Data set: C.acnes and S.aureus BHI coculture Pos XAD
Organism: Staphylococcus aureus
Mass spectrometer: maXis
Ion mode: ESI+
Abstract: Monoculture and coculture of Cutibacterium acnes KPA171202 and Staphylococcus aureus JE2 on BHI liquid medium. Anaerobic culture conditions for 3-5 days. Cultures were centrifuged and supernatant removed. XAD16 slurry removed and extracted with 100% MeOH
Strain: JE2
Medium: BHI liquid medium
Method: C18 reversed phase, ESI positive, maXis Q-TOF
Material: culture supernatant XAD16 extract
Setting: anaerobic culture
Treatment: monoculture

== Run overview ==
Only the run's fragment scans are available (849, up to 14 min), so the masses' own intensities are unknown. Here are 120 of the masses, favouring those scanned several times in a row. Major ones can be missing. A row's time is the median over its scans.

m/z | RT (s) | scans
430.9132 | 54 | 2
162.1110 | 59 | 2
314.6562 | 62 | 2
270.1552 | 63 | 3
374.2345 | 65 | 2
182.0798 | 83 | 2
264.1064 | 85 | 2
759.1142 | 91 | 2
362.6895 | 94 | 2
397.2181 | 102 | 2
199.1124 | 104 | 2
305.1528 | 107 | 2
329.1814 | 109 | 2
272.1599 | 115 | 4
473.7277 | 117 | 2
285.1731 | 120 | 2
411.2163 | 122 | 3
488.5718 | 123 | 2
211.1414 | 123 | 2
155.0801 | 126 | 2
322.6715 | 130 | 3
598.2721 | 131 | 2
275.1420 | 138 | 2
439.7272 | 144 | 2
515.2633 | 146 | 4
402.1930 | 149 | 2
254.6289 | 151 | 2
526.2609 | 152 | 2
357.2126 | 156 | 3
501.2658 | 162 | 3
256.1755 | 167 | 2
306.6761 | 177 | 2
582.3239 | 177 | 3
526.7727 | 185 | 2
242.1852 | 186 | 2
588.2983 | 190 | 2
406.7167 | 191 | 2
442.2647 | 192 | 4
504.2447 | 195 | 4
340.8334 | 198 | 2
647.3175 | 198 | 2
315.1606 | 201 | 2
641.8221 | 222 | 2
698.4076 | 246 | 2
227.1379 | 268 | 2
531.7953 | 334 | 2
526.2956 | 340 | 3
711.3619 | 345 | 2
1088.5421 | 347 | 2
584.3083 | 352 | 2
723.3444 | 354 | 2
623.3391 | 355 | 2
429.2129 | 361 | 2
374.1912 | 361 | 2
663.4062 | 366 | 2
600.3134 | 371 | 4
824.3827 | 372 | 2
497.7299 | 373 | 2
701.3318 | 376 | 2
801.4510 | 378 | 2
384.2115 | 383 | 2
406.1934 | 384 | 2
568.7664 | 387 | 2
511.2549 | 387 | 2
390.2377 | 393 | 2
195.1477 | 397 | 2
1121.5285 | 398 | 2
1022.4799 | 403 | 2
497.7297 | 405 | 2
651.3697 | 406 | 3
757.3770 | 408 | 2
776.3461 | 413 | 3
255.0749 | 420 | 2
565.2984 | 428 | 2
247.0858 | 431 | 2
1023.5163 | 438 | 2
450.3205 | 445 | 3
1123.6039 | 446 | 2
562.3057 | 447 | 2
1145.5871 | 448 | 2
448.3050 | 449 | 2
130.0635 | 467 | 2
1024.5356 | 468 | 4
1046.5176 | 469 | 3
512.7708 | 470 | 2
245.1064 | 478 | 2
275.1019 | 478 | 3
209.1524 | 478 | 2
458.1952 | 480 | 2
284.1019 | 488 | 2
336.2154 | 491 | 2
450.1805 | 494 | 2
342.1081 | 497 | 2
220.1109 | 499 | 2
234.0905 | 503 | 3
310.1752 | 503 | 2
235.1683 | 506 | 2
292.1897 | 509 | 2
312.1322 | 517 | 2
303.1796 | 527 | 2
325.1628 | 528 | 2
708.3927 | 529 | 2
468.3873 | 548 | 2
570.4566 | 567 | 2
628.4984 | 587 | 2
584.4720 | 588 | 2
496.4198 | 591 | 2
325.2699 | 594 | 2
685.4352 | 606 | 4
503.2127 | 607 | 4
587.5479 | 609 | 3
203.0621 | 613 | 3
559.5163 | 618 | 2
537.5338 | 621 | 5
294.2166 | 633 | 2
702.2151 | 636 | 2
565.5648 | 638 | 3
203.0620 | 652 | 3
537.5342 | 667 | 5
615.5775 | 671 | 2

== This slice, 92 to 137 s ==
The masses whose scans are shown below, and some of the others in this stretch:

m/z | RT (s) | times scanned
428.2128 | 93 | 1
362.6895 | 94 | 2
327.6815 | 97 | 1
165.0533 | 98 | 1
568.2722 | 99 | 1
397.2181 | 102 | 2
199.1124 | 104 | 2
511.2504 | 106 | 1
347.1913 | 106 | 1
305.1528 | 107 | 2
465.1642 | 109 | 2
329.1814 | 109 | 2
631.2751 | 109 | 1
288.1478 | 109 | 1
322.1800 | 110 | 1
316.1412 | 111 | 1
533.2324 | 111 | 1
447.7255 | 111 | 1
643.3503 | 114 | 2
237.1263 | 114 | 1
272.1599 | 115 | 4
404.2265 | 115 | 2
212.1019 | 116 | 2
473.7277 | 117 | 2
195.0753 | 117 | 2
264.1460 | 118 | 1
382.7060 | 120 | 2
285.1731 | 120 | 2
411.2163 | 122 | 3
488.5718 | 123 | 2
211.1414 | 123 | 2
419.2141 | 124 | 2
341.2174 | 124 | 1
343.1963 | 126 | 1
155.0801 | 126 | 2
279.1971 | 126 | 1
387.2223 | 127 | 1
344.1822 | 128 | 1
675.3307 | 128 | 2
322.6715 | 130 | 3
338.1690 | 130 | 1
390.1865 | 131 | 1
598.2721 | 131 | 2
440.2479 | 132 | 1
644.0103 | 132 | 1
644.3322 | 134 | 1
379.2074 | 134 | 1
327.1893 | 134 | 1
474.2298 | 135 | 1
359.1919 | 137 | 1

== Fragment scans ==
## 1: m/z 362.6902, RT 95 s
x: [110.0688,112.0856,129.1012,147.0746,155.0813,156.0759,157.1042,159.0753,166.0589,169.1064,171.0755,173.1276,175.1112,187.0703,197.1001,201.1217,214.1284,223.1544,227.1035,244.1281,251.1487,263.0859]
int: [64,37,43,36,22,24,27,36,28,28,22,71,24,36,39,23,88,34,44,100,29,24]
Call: By mass alone: 147.0746 C5H11N2O3+, 129.1012 C6H13N2O+.

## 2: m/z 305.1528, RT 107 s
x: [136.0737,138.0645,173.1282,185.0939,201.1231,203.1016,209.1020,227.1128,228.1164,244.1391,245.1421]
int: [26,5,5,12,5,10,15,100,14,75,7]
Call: Tentative formulas, best first: C13H25N2O4S+ 0.25.

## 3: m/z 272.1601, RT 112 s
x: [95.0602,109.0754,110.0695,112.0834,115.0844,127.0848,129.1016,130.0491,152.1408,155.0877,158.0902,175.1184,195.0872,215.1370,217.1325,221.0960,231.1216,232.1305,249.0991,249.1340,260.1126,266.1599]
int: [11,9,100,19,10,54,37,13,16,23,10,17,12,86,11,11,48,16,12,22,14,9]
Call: C12H22N3O4+; most likely C12H21N3O4 as [M+H]+. No structure assigned.
Candidates for C12H21N3O4 [M+H]+, with the chance of each: Gly-Pro-Val, CC(C)C(NC(=O)C1CCCN1C(=O)CN)C(=O)O (0.29); other (0.71)
Peaks: 95.0602 C5H7N2+; 109.0754 C6H9N2+; 110.0695 C5H8N3+; 115.0844 C5H11N2O+; 127.0848 C6H11N2O+; 129.1016 C6H13N2O+; 130.0491 C5H8NO3+; 158.0902 C6H12N3O2+; 195.0872 C10H13NO3+•; 215.1370 C10H19N2O3+ loss of C2H3NO

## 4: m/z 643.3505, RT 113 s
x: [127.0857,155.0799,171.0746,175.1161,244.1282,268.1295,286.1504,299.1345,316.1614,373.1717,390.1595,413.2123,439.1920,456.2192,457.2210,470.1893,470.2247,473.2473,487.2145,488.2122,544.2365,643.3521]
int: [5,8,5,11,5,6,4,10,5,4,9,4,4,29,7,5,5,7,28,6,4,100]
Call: By mass alone: 171.0746 C7H11N2O3+, 127.0857 C6H11N2O+.

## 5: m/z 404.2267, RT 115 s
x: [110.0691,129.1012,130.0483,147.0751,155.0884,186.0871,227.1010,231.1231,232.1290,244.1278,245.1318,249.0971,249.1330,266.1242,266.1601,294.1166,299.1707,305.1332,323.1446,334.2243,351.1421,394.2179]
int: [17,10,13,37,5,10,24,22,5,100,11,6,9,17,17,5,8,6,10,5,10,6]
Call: By mass alone: 130.0483 C5H8NO3+, 129.1012 C6H13N2O+.

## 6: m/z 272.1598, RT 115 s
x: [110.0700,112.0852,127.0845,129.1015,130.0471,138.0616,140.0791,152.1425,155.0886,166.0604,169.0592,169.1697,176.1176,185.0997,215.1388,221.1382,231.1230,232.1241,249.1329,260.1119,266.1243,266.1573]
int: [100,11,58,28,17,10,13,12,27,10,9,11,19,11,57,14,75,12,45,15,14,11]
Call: C12H22N3O4+; most likely C12H21N3O4 as [M+H]+. No structure assigned.

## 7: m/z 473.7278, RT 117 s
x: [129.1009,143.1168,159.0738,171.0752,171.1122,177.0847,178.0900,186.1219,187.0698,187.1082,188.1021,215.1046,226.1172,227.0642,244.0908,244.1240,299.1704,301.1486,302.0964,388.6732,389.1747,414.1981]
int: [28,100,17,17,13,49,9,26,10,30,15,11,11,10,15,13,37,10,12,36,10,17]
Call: By mass alone: 143.1168 C7H15N2O+.

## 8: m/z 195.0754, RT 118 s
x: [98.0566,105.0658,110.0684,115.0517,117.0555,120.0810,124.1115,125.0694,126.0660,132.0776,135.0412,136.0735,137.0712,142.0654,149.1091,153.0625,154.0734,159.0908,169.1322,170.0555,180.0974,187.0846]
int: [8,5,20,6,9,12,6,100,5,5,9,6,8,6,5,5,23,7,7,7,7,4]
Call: C9H11N2O3+; most likely C9H10N2O3 as [M+H]+. No structure assigned. A better scan would help confirm this.
Peaks: 125.0694 C6H9N2O+ loss of C3H2O2; 136.0735 C8H10NO+ loss of CHNO2

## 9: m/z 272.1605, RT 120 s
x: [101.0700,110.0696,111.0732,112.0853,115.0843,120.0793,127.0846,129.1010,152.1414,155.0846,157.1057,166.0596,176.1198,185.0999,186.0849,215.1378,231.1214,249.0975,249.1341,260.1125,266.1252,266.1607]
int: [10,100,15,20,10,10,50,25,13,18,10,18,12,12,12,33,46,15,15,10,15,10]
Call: C12H22N3O4+; most likely C12H21N3O4 as [M+H]+. No structure assigned.
Candidates for C12H21N3O4 [M+H]+, with the chance of each: Gly-Pro-Val, CC(C)C(NC(=O)C1CCCN1C(=O)CN)C(=O)O (0.29); other (0.71)
Peaks: 101.0700 C4H9N2O+; 110.0696 C5H8N3+; 112.0853 C5H10N3+; 120.0793 C8H10N+; 127.0846 C6H11N2O+; 129.1010 C6H13N2O+; 152.1414 C10H18N+; 186.0849 C7H12N3O3+ loss of C5H10O; 215.1378 C10H19N2O3+ loss of C2H3NO

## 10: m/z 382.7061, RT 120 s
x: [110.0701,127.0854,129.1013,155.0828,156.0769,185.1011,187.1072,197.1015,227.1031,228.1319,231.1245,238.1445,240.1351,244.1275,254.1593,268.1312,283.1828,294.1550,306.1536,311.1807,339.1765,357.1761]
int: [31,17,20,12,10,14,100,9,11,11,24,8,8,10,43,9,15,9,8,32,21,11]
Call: By mass alone: 129.1013 C6H13N2O+.

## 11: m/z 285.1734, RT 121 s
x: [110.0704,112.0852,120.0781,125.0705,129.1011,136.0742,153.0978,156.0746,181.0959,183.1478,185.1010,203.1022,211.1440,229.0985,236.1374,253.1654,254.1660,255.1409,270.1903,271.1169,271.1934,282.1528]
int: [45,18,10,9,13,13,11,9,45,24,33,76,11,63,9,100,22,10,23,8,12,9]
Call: By mass alone: 125.0705 C6H9N2O+, 112.0852 C5H10N3+.

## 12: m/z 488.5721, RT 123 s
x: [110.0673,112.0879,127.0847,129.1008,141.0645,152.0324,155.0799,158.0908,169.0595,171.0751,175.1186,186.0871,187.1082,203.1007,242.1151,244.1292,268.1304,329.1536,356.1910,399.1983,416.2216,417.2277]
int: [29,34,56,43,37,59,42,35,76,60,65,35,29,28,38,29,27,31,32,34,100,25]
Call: Unassigned.

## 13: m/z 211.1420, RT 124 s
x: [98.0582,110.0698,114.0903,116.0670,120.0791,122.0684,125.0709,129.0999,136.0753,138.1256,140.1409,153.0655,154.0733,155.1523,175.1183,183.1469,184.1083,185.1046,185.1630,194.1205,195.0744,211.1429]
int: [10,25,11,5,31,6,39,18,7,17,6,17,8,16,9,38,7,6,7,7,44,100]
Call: Best ion formula, uncertain: C11H19N2O2+. A better scan would help confirm this.

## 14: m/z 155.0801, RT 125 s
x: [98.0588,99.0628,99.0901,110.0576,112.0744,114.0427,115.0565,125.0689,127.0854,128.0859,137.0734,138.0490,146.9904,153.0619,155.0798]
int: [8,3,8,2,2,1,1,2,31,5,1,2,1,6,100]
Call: Tentatively Cyclo-prolylglycine, O=C1NCC(=O)N2CCCC12 or a related isomer (C7H10N2O2, [M+H]+). A better scan would help confirm this.
Peaks: 98.0588 C5H8NO+ loss of C2H3NO; 99.0901 C5H11N2+ loss of C2O2; 112.0744 C6H10NO+ loss of HNCO; 125.0689 C6H9N2O+ loss of CH2O; 127.0854 C6H11N2O+ loss of CO; 155.0798 precursor

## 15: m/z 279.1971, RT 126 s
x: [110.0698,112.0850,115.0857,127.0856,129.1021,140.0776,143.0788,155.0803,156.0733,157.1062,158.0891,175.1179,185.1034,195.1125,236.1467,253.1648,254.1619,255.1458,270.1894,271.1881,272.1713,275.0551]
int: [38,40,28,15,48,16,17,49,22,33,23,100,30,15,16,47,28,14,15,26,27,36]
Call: Not annotated.

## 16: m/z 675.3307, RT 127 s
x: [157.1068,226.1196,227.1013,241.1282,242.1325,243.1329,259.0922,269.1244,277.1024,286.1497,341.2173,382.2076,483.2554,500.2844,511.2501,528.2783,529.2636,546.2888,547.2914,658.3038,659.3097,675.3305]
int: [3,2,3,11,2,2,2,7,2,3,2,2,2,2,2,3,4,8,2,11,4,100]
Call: Not annotated.

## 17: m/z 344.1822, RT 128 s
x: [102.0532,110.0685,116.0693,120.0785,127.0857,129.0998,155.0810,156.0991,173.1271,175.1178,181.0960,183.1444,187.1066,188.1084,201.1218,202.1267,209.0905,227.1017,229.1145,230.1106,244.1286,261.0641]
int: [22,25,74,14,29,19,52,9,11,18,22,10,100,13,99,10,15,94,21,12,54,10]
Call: Best ion formula, uncertain: C15H26N3O6+.
Peaks: 102.0532 C4H8NO2+; 116.0693 C5H10NO2+; 127.0857 C6H11N2O+; 173.1271 C8H17N2O2+; 181.0960 C9H13N2O2+; 187.1066 C8H15N2O3+; 201.1218 C9H17N2O3+; 209.0905 C10H13N2O3+; 227.1017 C10H15N2O4+; 230.1106 C9H16N3O4+

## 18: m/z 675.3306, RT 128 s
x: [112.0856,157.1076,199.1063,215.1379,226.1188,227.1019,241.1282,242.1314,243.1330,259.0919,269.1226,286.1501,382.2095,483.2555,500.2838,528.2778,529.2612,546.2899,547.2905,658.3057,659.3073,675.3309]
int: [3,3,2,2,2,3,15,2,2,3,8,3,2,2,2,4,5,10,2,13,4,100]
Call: Tentative formulas, best first: C32H47N6O10+ 0.14. By mass alone: 112.0856 C5H10N3+.

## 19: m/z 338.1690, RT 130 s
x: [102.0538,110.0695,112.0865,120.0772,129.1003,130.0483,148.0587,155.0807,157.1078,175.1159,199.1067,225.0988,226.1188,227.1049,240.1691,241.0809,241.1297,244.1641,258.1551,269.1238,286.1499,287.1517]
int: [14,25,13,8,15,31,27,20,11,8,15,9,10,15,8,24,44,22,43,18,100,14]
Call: Tentative formulas, best first: C16H24N3O5+ 0.08. By mass alone: 130.0483 C5H8NO3+, 110.0695 C5H8N3+, 102.0538 C4H8NO2+. Possible markers: 110.0695 (histidine immonium).

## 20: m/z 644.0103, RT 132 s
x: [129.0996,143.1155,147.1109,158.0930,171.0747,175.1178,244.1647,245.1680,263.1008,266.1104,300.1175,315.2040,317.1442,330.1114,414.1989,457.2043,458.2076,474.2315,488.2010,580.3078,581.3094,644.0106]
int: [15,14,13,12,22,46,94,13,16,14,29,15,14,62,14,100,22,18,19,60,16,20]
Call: By mass alone: 147.1109 C6H15N2O2+.

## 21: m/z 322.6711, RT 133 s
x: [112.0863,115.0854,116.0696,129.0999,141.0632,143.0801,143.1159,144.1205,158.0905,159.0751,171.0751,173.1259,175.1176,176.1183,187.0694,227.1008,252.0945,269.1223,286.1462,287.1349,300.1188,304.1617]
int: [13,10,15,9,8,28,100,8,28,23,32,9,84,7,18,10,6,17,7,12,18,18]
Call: By mass alone: 116.0696 C5H10NO2+, 115.0854 C5H11N2O+.

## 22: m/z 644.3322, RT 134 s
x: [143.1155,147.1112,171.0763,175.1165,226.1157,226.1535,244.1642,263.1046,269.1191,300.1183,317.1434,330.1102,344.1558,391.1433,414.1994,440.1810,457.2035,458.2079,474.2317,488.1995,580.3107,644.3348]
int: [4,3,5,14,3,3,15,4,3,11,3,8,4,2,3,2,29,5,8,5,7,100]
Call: Losses from the precursor: CH2O2 + H2O to 580.3107. By mass alone: 147.1112 C6H15N2O2+.

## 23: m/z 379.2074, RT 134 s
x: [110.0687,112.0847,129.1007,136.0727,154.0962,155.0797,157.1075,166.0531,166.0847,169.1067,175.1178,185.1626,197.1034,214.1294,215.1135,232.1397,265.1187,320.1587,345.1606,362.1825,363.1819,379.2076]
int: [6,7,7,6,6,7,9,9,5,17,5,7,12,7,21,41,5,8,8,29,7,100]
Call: [M+H]+ of C17H26N6O4; probably Arg-Gly-Phe, NC(N)=NCCCC(N)C(=O)NCC(=O)NC(Cc1ccccc1)C(=O)O or a near isomer. Likely class: Polypeptides.
Peaks: 129.1007 C6H13N2O+; 154.0962 C7H12N3O+; 155.0797 C7H11N2O2+; 157.1075 C6H13N4O+; 166.0847 C9H12NO2+; 169.1067 C7H13N4O+; 175.1178 C6H15N4O2+; 185.1626 C10H21N2O+; 197.1034 C10H15NO3+•; 320.1587 C16H22N3O4+ loss of CH5N3; 379.2076 precursor

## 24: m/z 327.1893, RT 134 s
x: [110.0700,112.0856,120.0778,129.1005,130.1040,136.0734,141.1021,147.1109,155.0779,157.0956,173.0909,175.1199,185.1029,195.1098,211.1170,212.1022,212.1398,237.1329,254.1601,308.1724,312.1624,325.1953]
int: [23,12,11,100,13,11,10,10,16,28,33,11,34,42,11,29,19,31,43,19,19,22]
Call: By mass alone: 147.1109 C6H15N2O2+, 112.0856 C5H10N3+.

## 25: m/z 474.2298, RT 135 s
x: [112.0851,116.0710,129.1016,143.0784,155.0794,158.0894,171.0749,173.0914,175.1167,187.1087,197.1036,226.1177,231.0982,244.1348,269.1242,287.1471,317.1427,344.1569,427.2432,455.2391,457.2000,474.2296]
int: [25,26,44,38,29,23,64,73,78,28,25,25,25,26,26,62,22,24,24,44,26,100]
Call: Losses from the precursor: NH3 to 457.2000. By mass alone: 129.1016 C6H13N2O+, 112.0851 C5H10N3+.

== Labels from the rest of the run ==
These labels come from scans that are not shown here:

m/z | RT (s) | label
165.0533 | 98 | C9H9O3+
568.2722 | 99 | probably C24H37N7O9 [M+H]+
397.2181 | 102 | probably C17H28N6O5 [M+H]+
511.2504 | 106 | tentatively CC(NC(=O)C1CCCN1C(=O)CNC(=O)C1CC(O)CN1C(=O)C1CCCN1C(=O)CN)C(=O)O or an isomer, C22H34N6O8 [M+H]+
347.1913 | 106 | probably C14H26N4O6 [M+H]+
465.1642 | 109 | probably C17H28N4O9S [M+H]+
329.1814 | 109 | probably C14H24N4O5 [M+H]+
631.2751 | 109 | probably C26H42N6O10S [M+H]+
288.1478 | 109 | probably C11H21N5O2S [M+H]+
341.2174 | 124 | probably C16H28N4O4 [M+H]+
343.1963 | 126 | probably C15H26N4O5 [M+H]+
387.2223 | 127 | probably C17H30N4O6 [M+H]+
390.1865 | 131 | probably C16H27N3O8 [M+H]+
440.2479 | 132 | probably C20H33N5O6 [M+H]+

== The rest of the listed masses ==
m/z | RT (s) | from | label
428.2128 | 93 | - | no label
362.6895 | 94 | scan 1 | no label
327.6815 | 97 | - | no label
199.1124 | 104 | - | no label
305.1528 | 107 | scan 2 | no label
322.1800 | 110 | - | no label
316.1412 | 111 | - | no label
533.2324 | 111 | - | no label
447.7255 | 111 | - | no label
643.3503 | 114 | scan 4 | no label
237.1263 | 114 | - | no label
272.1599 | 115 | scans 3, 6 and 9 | probably C12H21N3O4 [M+H]+
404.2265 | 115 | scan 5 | no label
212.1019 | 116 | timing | probably [M+NH4]+ of the molecule that gives 195.0753 (C9H10N2O3)
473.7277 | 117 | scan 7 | no label
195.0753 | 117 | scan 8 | probably C9H10N2O3 [M+H]+
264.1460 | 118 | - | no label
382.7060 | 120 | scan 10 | no label
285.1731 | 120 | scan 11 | no label
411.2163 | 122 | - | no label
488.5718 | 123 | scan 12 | no label
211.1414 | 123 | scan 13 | tentatively C11H19N2O2+
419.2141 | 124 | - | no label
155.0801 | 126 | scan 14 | tentatively Cyclo-prolylglycine or an isomer, C7H10N2O2 [M+H]+
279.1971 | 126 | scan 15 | no label
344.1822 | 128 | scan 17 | tentatively C15H26N3O6+
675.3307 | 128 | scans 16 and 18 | no label
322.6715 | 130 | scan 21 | no label
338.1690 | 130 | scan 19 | no label
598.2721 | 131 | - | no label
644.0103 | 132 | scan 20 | no label
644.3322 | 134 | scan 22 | no label
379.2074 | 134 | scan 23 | likely Arg-Gly-Phe or an isomer, C17H26N6O4 [M+H]+
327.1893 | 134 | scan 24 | no label
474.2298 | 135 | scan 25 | no label
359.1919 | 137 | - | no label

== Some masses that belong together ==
- At 117 s, 2 masses probably come from one molecule, C9H10N2O3: 195.0753 [M+H]+ and 212.1019 [M+NH4]+.